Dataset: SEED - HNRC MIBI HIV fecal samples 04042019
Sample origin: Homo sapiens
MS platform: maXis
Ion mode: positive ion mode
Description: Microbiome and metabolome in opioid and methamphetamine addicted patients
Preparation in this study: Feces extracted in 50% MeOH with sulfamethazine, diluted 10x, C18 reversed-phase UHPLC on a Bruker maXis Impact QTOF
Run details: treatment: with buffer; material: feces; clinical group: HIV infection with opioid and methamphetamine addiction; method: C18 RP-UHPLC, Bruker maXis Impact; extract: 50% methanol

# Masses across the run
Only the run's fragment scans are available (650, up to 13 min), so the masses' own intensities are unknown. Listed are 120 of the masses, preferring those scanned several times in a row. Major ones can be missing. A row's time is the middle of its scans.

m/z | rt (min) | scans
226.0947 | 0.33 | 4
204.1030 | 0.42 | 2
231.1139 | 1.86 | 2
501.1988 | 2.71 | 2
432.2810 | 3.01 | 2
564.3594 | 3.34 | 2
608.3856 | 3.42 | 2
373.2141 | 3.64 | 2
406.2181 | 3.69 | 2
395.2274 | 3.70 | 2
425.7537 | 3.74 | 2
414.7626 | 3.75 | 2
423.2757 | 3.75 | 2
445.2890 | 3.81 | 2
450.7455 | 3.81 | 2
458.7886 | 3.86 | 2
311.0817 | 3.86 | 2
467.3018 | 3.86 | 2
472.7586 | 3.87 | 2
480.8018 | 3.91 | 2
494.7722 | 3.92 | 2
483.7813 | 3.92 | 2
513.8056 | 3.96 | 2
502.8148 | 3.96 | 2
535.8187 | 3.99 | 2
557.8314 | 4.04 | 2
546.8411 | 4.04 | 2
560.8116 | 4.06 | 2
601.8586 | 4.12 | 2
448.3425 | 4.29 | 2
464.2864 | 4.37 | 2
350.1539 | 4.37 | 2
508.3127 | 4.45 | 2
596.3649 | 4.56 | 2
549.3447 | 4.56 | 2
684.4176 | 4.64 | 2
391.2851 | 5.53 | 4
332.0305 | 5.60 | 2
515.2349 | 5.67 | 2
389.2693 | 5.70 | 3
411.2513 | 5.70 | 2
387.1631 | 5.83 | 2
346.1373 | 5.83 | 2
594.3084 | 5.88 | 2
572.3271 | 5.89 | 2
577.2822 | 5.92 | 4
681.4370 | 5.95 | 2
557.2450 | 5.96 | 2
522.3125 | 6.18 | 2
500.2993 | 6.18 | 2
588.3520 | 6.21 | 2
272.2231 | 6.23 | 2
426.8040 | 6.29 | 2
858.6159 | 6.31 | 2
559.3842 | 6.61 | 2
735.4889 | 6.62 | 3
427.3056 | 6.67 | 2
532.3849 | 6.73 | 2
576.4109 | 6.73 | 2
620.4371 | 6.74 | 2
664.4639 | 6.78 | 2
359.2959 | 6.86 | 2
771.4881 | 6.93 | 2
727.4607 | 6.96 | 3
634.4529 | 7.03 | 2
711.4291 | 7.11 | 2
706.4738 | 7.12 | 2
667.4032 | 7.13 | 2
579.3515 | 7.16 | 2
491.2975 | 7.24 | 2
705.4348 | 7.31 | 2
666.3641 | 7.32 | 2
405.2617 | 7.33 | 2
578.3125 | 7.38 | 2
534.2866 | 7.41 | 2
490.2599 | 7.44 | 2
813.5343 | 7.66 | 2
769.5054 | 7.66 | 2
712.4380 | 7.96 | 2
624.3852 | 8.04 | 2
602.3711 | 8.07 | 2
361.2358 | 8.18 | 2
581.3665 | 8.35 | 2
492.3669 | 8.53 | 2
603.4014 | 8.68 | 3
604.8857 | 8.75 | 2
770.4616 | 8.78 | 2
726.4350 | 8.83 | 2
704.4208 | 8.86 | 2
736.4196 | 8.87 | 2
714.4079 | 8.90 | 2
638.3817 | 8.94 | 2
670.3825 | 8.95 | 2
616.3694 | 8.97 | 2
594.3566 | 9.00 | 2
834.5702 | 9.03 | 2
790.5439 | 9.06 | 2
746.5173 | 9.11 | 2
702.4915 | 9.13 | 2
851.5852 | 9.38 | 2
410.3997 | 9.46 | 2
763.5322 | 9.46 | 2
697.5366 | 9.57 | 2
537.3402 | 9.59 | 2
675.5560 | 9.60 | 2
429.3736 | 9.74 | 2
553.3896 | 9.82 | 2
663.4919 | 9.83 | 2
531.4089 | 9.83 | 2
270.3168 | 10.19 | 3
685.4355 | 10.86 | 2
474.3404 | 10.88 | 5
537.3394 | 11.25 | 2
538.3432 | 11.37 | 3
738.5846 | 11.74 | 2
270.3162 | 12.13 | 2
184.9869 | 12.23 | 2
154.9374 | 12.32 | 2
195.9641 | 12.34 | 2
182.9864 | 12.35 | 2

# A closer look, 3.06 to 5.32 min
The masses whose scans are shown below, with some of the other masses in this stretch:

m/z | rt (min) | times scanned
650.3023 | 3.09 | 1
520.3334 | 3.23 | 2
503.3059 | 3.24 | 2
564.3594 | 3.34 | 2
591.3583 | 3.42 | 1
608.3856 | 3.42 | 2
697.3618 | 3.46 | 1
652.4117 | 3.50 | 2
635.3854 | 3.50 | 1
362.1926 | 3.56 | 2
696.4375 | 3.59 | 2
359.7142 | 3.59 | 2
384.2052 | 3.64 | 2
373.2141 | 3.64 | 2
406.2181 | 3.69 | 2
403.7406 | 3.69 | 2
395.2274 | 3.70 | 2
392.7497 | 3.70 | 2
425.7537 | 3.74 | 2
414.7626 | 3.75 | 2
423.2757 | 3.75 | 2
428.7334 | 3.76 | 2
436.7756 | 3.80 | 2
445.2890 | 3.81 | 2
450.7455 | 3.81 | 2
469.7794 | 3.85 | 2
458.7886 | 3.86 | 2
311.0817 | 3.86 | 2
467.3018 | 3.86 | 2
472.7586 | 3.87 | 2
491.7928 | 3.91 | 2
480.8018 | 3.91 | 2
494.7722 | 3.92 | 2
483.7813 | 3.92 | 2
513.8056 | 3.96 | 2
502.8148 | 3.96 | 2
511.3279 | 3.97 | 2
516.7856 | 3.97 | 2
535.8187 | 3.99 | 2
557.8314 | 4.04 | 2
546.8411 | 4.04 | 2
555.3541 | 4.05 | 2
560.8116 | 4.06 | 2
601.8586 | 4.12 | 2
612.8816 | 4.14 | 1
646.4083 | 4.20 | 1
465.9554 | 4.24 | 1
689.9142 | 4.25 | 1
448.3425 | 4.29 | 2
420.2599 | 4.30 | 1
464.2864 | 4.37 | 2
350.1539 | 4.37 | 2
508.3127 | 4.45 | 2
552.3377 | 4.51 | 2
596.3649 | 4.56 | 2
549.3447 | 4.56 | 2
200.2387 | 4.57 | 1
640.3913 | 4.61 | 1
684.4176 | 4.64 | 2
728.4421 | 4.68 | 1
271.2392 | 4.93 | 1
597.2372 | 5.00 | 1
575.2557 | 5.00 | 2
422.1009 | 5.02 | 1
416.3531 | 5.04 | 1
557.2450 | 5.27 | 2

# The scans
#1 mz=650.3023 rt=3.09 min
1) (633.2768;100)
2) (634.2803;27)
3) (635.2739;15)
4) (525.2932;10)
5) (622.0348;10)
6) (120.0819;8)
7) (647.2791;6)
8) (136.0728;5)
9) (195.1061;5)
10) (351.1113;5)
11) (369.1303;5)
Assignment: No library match. No formula scored well. Neutral losses: NH3 to 633.2768. By mass alone: 120.0819 C8H10N+.

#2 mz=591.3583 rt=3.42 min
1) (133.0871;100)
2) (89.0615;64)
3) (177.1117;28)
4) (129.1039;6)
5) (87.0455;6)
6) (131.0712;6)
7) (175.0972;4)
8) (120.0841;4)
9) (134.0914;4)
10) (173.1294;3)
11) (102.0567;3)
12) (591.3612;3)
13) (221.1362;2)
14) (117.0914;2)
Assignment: Level 2: HO-PEG13-OH | C26H54O14 | [M+H]+ | OCCOCCOCCOCCOCCOCCOCCOCCOCCOCCOCCOCCOCCO.
Peak assignments: 87.0455 C4H7O2+; 89.0615 C4H9O2+ (piece *CCOCCO); 117.0914 C6H13O2+; 131.0712 C6H11O3+; 175.0972 C8H15O4+; 177.1117 C8H17O4+ (piece *CCOCCOCCOCCO); 221.1362 C17H17+; 591.3612 precursor

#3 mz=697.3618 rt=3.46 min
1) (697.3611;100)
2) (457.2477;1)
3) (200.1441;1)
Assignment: Ion C30H58NaO16+, likely [M+Na]+ of C30H58O16; structure open. This ion alone may not settle the call.
Peak assignments: 457.2477 C21H38NaO9+; 697.3611 precursor

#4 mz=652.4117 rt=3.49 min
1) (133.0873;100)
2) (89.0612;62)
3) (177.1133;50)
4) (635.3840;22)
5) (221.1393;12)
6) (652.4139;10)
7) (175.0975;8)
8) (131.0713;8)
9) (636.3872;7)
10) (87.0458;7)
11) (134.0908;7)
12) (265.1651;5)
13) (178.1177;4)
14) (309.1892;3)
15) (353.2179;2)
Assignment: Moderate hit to HO-PEG14-OH, OCCOCCOCCOCCOCCOCCOCCOCCOCCOCCOCCOCCOCCOCCO; C28H58O15 as [M+NH4]+. The formula is firmer than the structure.
Peak assignments: 87.0458 C4H7O2+; 89.0612 C4H9O2+; 131.0713 C6H11O3+; 175.0975 C8H15O4+; 177.1133 C8H17O4+; 221.1393 C10H21O5+; 353.2179 C16H33O8+; 652.4139 precursor

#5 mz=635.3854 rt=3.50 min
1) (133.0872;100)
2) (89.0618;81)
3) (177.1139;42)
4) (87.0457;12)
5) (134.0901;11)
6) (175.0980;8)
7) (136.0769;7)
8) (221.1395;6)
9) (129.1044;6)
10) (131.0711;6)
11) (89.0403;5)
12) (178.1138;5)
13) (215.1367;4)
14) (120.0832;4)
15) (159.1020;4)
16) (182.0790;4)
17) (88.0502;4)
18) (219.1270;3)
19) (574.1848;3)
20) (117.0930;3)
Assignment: Appears at about the same time as scan 4, and the two masses fit one molecule, C28H58O15, as [M+NH4]+ there and [M+H]+ here. [M+H]+ of C28H58O15, probably HO-PEG14-OH, OCCOCCOCCOCCOCCOCCOCCOCCOCCOCCOCCOCCOCCOCCO. Class: Organooxygen compounds.
Candidates for C28H58O15 [M+H]+, with the chance of each: HO-PEG14-OH, OCCOCCOCCOCCOCCOCCOCCOCCOCCOCCOCCOCCOCCOCCO (0.80); other (0.20)
Peak assignments: 87.0457 C4H7O2+; 89.0403 C7H5+; 89.0618 C4H9O2+ (piece *CCOCCO); 131.0711 C6H11O3+; 159.1020 C8H15O3+; 175.0980 C8H15O4+; 177.1139 C8H17O4+ (piece *CCOCCOCCOCCO); 221.1395 C10H21O5+ (piece *CCOCCOCCOCCOCCO)

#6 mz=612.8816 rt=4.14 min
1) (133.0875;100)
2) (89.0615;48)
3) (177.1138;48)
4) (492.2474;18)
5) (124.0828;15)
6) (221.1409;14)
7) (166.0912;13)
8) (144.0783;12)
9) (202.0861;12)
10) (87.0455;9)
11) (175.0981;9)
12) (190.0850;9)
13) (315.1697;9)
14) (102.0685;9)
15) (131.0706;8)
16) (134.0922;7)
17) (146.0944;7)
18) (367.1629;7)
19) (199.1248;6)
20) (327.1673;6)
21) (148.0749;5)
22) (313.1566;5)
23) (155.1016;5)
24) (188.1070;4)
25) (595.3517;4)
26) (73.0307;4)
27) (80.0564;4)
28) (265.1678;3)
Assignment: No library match. No formula scored well. By mass alone: 89.0615 C4H9O2+, 87.0455 C4H7O2+.

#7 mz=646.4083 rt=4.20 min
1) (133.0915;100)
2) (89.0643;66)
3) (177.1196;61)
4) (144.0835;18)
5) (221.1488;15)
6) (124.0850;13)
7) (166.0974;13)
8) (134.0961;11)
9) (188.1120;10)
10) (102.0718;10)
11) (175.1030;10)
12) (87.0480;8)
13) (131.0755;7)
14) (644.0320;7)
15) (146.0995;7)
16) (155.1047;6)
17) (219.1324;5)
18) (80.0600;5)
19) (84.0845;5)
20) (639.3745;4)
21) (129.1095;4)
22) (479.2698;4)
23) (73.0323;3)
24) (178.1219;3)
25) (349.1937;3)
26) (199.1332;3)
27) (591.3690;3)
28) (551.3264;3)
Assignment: Ion formula probably C29H60NO14+. This spectrum alone may not be enough to confirm it. Much of the strong signal is not assigned to this ion.

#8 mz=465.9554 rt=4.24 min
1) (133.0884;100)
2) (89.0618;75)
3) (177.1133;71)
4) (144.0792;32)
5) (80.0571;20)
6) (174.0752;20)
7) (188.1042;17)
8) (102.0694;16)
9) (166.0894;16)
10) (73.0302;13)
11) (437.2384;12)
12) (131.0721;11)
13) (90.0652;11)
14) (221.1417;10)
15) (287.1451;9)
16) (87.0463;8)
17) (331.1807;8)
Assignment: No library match. No formula scored well. By mass alone: 89.0618 C4H9O2+, 87.0463 C4H7O2+, 73.0302 C3H5O2+.

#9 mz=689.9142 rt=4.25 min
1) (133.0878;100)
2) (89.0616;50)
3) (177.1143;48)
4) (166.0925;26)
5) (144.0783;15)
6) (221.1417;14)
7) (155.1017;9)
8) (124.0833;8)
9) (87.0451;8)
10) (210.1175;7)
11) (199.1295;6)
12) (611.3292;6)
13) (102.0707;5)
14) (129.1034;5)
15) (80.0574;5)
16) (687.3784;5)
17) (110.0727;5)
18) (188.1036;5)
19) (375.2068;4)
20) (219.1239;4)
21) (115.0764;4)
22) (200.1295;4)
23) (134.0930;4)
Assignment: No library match. No formula scored well. By mass alone: 89.0616 C4H9O2+, 87.0451 C4H7O2+.

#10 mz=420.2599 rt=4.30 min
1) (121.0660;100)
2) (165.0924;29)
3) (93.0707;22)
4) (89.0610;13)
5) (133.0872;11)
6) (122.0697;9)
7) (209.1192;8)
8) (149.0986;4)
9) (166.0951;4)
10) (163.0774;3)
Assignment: [M+NH4]+ of C20H34O8, probably OCCOCCOCCOCCOCCOCCOCCOc1ccccc1. Class: Phenol ethers.
Candidates for C20H34O8 [M+NH4]+, with the chance of each: OCCOCCOCCOCCOCCOCCOCCOc1ccccc1 (0.76); other (0.24)
Peak assignments: 89.0610 C4H9O2+ (piece *CCOCCO); 93.0707 C7H9+; 121.0660 C8H9O+ (piece *CCOc1ccccc1); 149.0986 C10H13O+; 165.0924 C10H13O2+ (piece *CCOCCOc1ccccc1); 209.1192 C12H17O3+ (piece *CCOCCOCCOc1ccccc1)

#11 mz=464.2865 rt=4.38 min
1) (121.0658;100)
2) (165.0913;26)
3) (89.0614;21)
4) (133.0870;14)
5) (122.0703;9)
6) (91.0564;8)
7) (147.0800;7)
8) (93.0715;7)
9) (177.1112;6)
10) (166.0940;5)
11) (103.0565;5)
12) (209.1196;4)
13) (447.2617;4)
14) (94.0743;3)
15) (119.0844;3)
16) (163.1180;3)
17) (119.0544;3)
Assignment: [M+NH4]+ of C22H38O9; best candidate, uncertain: OCCOCCOCCOCCOCCOCCOCCOCCOc1ccccc1.
Candidates for C22H38O9 [M+NH4]+, with the chance of each: OCCOCCOCCOCCOCCOCCOCCOCCOc1ccccc1 (0.67); other (0.33)
Peak assignments: 89.0614 C4H9O2+; 91.0564 C7H7+; 93.0715 C7H9+; 103.0565 C8H7+; 121.0658 C8H9O+; 147.0800 C10H11O+; 165.0913 C10H13O2+; 209.1196 C12H17O3+

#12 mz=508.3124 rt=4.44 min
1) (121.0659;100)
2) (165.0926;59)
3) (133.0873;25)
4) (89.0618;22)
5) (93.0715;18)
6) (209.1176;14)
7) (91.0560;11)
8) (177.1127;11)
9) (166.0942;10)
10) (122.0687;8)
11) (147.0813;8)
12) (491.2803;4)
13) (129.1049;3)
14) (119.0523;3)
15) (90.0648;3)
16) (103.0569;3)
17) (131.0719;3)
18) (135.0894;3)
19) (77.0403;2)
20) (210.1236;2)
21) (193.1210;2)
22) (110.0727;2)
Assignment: [M+NH4]+ of C24H42O10, probably OCCOCCOCCOCCOCCOCCOCCOCCOCCOc1ccccc1. Class: Phenol ethers.
Candidates for C24H42O10 [M+NH4]+, with the chance of each: OCCOCCOCCOCCOCCOCCOCCOCCOCCOc1ccccc1 (0.75); other (0.25)
Peak assignments: 89.0618 C4H9O2+ (piece *CCOCCO); 91.0560 C7H7+; 93.0715 C7H9+; 121.0659 C8H9O+ (piece *CCOc1ccccc1); 147.0813 C10H11O+; 165.0926 C10H13O2+ (piece *CCOCCOc1ccccc1); 177.1127 C8H17O4+ (piece *CCOCCOCCOCCO); 209.1176 C12H17O3+ (piece *CCOCCOCCOc1ccccc1)

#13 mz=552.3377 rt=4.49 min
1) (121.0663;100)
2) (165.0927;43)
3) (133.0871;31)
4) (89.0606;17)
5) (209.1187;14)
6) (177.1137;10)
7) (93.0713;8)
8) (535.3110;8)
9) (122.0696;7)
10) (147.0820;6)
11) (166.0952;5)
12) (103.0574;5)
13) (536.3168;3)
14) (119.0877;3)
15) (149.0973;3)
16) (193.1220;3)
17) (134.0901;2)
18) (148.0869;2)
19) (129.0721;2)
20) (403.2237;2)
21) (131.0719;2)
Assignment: [M+NH4]+ of C26H46O11, probably OCCOCCOCCOCCOCCOCCOCCOCCOCCOCCOc1ccccc1. Class: Phenol ethers.
Candidates for C26H46O11 [M+NH4]+, with the chance of each: OCCOCCOCCOCCOCCOCCOCCOCCOCCOCCOc1ccccc1 (0.73); other (0.27)
Peak assignments: 89.0606 C4H9O2+ (piece *CCOCCO); 93.0713 C7H9+; 121.0663 C8H9O+ (piece *CCOc1ccccc1); 147.0820 C10H11O+; 165.0927 C10H13O2+ (piece *CCOCCOc1ccccc1); 177.1137 C8H17O4+ (piece *CCOCCOCCOCCO); 209.1187 C12H17O3+ (piece *CCOCCOCCOc1ccccc1); 535.3110 C26H47O11+

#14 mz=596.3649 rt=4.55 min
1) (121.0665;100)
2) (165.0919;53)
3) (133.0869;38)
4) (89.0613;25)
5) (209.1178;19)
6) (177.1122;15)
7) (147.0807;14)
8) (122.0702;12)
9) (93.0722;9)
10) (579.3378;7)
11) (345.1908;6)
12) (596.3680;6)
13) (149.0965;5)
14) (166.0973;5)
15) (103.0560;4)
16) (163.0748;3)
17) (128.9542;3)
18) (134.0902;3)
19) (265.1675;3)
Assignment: [M+NH4]+ of C28H50O12, probably OCCOCCOCCOCCOCCOCCOCCOCCOCCOCCOCCOc1ccccc1. Class: Phenol ethers.
Candidates for C28H50O12 [M+NH4]+, with the chance of each: OCCOCCOCCOCCOCCOCCOCCOCCOCCOCCOCCOc1ccccc1 (0.75); other (0.25)
Peak assignments: 89.0613 C4H9O2+ (piece *CCOCCO); 93.0722 C7H9+; 103.0560 C8H7+; 121.0665 C8H9O+ (piece *CCOc1ccccc1); 147.0807 C10H11O+; 149.0965 C10H13O+; 165.0919 C10H13O2+ (piece *CCOCCOc1ccccc1); 177.1122 C8H17O4+ (piece *CCOCCOCCOCCO); 209.1178 C12H17O3+ (piece *CCOCCOCCOc1ccccc1); 345.1908 C17H29O7+; 579.3378 C28H51O12+; 596.3680 precursor

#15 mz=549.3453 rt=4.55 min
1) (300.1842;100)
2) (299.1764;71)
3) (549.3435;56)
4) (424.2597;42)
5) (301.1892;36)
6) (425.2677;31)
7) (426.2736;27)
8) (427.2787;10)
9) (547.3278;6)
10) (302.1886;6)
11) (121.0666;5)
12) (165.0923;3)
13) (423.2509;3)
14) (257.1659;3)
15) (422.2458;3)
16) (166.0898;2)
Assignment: Ion C32H45N4O4+, likely [M+H]+ of C32H44N4O4; structure open. Class: Tetrapyrroles and derivatives. A better scan would help confirm this.
Peak assignments: 121.0666 C8H9O+; 424.2597 C25H34N3O3+; 425.2677 C27H37O4+; 549.3435 precursor

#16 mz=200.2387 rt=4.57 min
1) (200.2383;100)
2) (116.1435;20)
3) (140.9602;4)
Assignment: Ion formula C13H30N+; adduct and structure open.
Peak assignments: 116.1435 C7H18N+; 200.2383 precursor

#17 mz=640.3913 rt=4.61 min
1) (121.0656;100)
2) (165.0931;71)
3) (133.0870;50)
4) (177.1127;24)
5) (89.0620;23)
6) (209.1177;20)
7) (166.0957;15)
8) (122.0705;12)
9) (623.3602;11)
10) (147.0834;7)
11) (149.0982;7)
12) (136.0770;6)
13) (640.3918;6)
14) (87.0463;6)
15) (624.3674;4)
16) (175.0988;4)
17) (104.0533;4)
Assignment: [M+NH4]+ of C30H54O13, probably OCCOCCOCCOCCOCCOCCOCCOCCOCCOCCOCCOCCOc1ccccc1. Class: Phenol ethers.
Candidates for C30H54O13 [M+NH4]+, with the chance of each: OCCOCCOCCOCCOCCOCCOCCOCCOCCOCCOCCOCCOc1ccccc1 (0.75); other (0.25)
Peak assignments: 87.0463 C4H7O2+; 89.0620 C4H9O2+ (piece *CCOCCO); 121.0656 C8H9O+ (piece *CCOc1ccccc1); 149.0982 C10H13O+; 165.0931 C10H13O2+ (piece *CCOCCOc1ccccc1); 175.0988 C8H15O4+; 177.1127 C8H17O4+ (piece *CCOCCOCCOCCO); 209.1177 C12H17O3+ (piece *CCOCCOCCOc1ccccc1); 624.3674 C29H54NO13+; 640.3918 precursor

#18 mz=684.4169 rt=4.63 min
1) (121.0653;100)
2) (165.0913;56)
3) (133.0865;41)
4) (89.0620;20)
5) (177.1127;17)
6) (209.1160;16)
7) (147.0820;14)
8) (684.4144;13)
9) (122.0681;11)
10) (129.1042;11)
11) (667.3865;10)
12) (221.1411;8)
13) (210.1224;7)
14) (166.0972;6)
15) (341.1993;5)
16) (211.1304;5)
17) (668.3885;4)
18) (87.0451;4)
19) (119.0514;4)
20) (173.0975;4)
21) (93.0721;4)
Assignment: [M+NH4]+ of C32H58O14; best candidate, uncertain: OCCOCCOCCOCCOCCOCCOCCOCCOCCOCCOCCOCCOCCOc1ccccc1. Class: Phenol ethers.
Candidates for C32H58O14 [M+NH4]+, with the chance of each: OCCOCCOCCOCCOCCOCCOCCOCCOCCOCCOCCOCCOCCOc1ccccc1 (0.58); other (0.42)
Peak assignments: 87.0451 C4H7O2+; 89.0620 C4H9O2+; 119.0514 C8H7O+; 121.0653 C8H9O+; 147.0820 C10H11O+; 165.0913 C10H13O2+; 173.0975 C12H13O+; 177.1127 C8H17O4+; 221.1411 C10H21O5+; 341.1993 C18H29O6+; 684.4144 precursor

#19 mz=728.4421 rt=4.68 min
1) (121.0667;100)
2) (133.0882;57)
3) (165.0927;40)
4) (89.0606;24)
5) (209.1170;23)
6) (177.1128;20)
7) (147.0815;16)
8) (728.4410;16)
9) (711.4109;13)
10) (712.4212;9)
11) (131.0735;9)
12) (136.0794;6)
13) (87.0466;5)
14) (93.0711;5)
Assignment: [M+NH4]+ of C34H62O15; best candidate, uncertain: OCCOCCOCCOCCOCCOCCOCCOCCOCCOCCOCCOCCOCCOCCOc1ccccc1. Class: Phenol ethers.
Candidates for C34H62O15 [M+NH4]+, with the chance of each: OCCOCCOCCOCCOCCOCCOCCOCCOCCOCCOCCOCCOCCOCCOc1ccccc1 (0.62); other (0.38)
Peak assignments: 89.0606 C4H9O2+; 93.0711 C7H9+; 121.0667 C8H9O+; 147.0815 C10H11O+; 165.0927 C10H13O2+; 177.1128 C8H17O4+; 209.1170 C12H17O3+; 712.4212 C33H62NO15+; 728.4410 precursor

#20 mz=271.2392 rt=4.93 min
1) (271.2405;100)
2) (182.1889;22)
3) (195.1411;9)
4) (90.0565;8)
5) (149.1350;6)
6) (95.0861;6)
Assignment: Ion formula probably C15H31N2O2+. A better scan would help confirm this.

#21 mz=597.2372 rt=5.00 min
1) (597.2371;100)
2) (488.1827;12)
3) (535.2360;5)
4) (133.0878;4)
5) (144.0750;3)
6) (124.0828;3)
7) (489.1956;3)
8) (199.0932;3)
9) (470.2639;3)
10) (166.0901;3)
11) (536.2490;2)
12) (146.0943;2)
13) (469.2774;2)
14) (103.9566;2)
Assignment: [M+Na]+ of C33H35FN2O6, probably para-Hydroxyatorvastatin, CC(C)c1c(C(=O)Nc2ccc(O)cc2)c(-c2ccccc2)c(-c2ccc(F)cc2)n1CCC(O)CC(O)CC(=O)O. This ion alone may not settle the call.
Peak assignments: 146.0943 C8H13NNa+; 166.0901 C6H13FNO3+; 488.1827 C30H27NNaO4+; 597.2371 precursor

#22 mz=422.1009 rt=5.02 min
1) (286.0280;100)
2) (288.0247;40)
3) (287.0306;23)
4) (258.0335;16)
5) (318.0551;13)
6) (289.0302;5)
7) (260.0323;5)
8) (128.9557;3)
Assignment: [M+H]+ of C20H20ClNO7, probably O-Des[2-aminoethyl]-O-carboxymethyl dehydroamlodipine, CCOC(=O)c1c(COCC(=O)O)nc(C)c(C(=O)OC)c1-c1ccccc1Cl. Class: Benzene and substituted derivatives.
Candidates for C20H20ClNO7 [M+H]+, with the chance of each: O-Des[2-aminoethyl]-O-carboxymethyl dehydroamlodipine, CCOC(=O)c1c(COCC(=O)O)nc(C)c(C(=O)OC)c1-c1ccccc1Cl (0.88); other (0.12)
Peak assignments: 258.0335 C14H9ClNO2+; 260.0323 C10H11ClNO5+; 286.0280 C15H9ClNO3+; 318.0551 C16H13ClNO4+

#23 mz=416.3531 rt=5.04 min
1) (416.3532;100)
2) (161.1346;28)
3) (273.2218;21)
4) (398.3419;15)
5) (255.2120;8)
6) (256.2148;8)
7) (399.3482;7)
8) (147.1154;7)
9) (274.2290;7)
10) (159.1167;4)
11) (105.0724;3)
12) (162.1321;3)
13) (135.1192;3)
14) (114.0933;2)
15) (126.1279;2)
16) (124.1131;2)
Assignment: [M+H]+ of C27H45NO2. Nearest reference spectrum Tomatidine, CC1CCC2(NC1)OC1CC3C4CCC5CC(O)CCC5(C)C4CCC3(C)C1C2C; the fit is partial, so an isomer is as likely.
Peak assignments: 114.0933 C6H12NO+; 124.1131 C8H14N+; 126.1279 C8H16N+; 135.1192 C10H15+; 159.1167 C12H15+; 161.1346 C12H17+; 255.2120 C19H27+; 273.2218 C19H29O+; 398.3419 C27H44NO+; 416.3532 precursor

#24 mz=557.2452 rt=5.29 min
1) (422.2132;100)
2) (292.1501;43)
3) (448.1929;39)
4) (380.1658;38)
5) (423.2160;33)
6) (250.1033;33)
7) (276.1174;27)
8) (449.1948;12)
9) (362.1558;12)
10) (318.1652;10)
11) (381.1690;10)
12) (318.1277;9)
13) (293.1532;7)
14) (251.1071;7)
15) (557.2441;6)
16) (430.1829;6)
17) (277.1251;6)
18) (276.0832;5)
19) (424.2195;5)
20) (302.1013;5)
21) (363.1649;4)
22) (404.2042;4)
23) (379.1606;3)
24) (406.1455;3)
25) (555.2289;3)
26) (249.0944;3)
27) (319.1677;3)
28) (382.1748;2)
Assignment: [M+H]+ of C33H33FN2O5; a weak lead is O-Hydroxyatorvastatin lactone, CC(C)c1c(C(=O)Nc2ccccc2O)c(-c2ccccc2)c(-c2ccc(F)cc2)n1CCC1CC(O)CC(=O)O1 or something close to it.
Candidates for C33H33FN2O5 [M+H]+, with the chance of each: O-Hydroxyatorvastatin lactone, CC(C)c1c(C(=O)Nc2ccccc2O)c(-c2ccccc2)c(-c2ccc(F)cc2)n1CCC1CC(O)CC(=O)O1 (0.15); P-Hydroxyatorvastatin lactone, CC(C)c1c(C(=O)Nc2ccc(O)cc2)c(-c2ccccc2)c(-c2ccc(F)cc2)n1CCC1CC(O)CC(=O)O1 (0.09); other (0.76)
Peak assignments: 250.1033 C17H13FN+; 292.1501 C20H19FN+; 557.2441 precursor

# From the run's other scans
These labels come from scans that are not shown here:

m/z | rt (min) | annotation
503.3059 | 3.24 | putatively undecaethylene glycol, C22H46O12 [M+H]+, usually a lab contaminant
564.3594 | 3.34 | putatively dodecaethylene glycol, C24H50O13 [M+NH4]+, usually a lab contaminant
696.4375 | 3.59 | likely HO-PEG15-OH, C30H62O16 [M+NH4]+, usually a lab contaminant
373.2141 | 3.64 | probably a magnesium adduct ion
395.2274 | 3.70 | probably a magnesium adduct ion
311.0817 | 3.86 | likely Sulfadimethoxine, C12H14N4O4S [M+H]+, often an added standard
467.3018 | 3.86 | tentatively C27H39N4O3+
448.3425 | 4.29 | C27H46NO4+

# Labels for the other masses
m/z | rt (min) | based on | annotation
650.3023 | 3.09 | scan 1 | unlabelled
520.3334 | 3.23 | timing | probably [M+NH4]+ of the molecule that gives 503.3059 (putatively undecaethylene glycol), usually a lab contaminant
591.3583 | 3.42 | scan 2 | putatively HO-PEG13-OH, C26H54O14 [M+H]+, usually a lab contaminant
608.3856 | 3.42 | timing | probably [M+NH4]+ of the molecule that gives 591.3583 (putatively HO-PEG13-OH), usually a lab contaminant
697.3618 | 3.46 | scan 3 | probably C30H58O16 [M+Na]+
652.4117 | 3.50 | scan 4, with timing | probably [M+NH4]+ of the molecule that gives 635.3854 (likely HO-PEG14-OH), usually a lab contaminant
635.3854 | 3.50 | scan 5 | likely HO-PEG14-OH, C28H58O15 [M+H]+, usually a lab contaminant
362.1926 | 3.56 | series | probably a PEG-type polymer or detergent, one of a series with steps of C2H4O
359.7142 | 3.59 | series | probably a PEG-type polymer or detergent, one of a series with steps of C2H4O
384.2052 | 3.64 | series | probably a PEG-type polymer or detergent, one of a series with steps of C2H4O
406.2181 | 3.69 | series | probably a PEG-type polymer or detergent, one of a series with steps of C2H4O
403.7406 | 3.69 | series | probably a PEG-type polymer or detergent, one of a series with steps of C2H4O
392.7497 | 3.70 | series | probably a PEG-type polymer or detergent, one of a series with steps of C2H4O
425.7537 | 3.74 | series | probably a PEG-type polymer or detergent, one of a series with steps of C2H4O
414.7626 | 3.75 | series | probably a PEG-type polymer or detergent, one of a series with steps of C2H4O
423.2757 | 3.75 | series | probably a PEG-type polymer or detergent, one of a series with steps of C2H4O
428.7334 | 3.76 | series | probably a PEG-type polymer or detergent, one of a series with steps of C2H4O
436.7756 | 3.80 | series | probably a PEG-type polymer or detergent, one of a series with steps of C2H4O
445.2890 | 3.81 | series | probably a PEG-type polymer or detergent, one of a series with steps of C2H4O
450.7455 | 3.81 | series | probably a PEG-type polymer or detergent, one of a series with steps of C2H4O
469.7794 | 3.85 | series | probably a PEG-type polymer or detergent, one of a series with steps of C2H4O
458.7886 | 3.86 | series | probably a PEG-type polymer or detergent, one of a series with steps of C2H4O
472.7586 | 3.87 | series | probably a PEG-type polymer or detergent, one of a series with steps of C2H4O
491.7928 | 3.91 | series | probably a PEG-type polymer or detergent, one of a series with steps of C2H4O
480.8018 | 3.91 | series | probably a PEG-type polymer or detergent, one of a series with steps of C2H4O
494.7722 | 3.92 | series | probably a PEG-type polymer or detergent, one of a series with steps of C2H4O
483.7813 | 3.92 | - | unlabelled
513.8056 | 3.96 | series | probably a PEG-type polymer or detergent, one of a series with steps of C2H4O
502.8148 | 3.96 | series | probably a PEG-type polymer or detergent, one of a series with steps of C2H4O
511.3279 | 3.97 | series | probably a PEG-type polymer or detergent, one of a series with steps of C2H4O
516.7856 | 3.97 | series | probably a PEG-type polymer or detergent, one of a series with steps of C2H4O
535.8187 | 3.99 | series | probably a PEG-type polymer or detergent, one of a series with steps of C2H4O
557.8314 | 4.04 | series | probably a PEG-type polymer or detergent, one of a series with steps of C2H4O
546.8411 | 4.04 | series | probably a PEG-type polymer or detergent, one of a series with steps of C2H4O
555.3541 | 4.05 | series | probably a PEG-type polymer or detergent, one of a series with steps of C2H4O
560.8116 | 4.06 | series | probably a PEG-type polymer or detergent, one of a series with steps of C2H4O
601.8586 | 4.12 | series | probably a PEG-type polymer or detergent, one of a series with steps of C2H4O
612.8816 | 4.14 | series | probably a PEG-type polymer or detergent, one of a series with steps of C2H4O
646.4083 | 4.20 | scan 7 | tentatively C29H60NO14+ (the spectrum may be mixed)
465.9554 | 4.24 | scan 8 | unlabelled
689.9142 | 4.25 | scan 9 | unlabelled
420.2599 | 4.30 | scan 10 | likely OCCOCCOCCOCCOCCOCCOCCOc1ccccc1, C20H34O8 [M+NH4]+, usually a lab contaminant
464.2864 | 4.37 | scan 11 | tentatively OCCOCCOCCOCCOCCOCCOCCOCCOc1ccccc1, C22H38O9 [M+NH4]+, usually a lab contaminant
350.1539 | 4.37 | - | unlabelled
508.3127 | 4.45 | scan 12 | likely OCCOCCOCCOCCOCCOCCOCCOCCOCCOc1ccccc1, C24H42O10 [M+NH4]+, usually a lab contaminant
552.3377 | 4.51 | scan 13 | likely OCCOCCOCCOCCOCCOCCOCCOCCOCCOCCOc1ccccc1, C26H46O11 [M+NH4]+, usually a lab contaminant
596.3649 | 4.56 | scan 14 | likely OCCOCCOCCOCCOCCOCCOCCOCCOCCOCCOCCOc1ccccc1, C28H50O12 [M+NH4]+, usually a lab contaminant
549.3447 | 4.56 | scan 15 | probably C32H44N4O4 [M+H]+
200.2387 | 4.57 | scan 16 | C13H30N+
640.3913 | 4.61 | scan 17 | likely OCCOCCOCCOCCOCCOCCOCCOCCOCCOCCOCCOCCOc1ccccc1, C30H54O13 [M+NH4]+, usually a lab contaminant
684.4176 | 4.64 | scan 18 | tentatively OCCOCCOCCOCCOCCOCCOCCOCCOCCOCCOCCOCCOCCOc1ccccc1, C32H58O14 [M+NH4]+, usually a lab contaminant
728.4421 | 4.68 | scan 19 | tentatively OCCOCCOCCOCCOCCOCCOCCOCCOCCOCCOCCOCCOCCOCCOc1ccccc1, C34H62O15 [M+NH4]+, usually a lab contaminant
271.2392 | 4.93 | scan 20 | tentatively C15H31N2O2+
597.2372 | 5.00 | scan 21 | likely para-Hydroxyatorvastatin, C33H35FN2O6 [M+Na]+
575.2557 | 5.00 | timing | probably [M+H]+ of the molecule that gives 597.2372 (likely para-Hydroxyatorvastatin)
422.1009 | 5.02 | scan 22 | likely O-Des[2-aminoethyl]-O-carboxymethyl dehydroamlodipine, C20H20ClNO7 [M+H]+
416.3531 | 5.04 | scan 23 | tentatively Tomatidine or an isomer, C27H45NO2 [M+H]+
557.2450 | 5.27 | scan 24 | tentatively O-Hydroxyatorvastatin lactone or an isomer, C33H33FN2O5 [M+H]+

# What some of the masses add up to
- At 3.24 min, 2 masses probably come from one molecule, putatively undecaethylene glycol (C22H46O12), usually a lab contaminant: 503.3059 [M+H]+ and 520.3334 [M+NH4]+.
- At 3.42 min, 2 masses probably come from one molecule, putatively HO-PEG13-OH (C26H54O14), usually a lab contaminant: 591.3583 [M+H]+ and 608.3856 [M+NH4]+.
- At 3.50 min, 2 masses probably come from one molecule, likely HO-PEG14-OH (C28H58O15), usually a lab contaminant: 635.3854 [M+H]+ and 652.4117 [M+NH4]+.
- At 5.00 min, 2 masses probably come from one molecule, likely para-Hydroxyatorvastatin (C33H35FN2O6): 597.2372 [M+Na]+ and 575.2557 [M+H]+.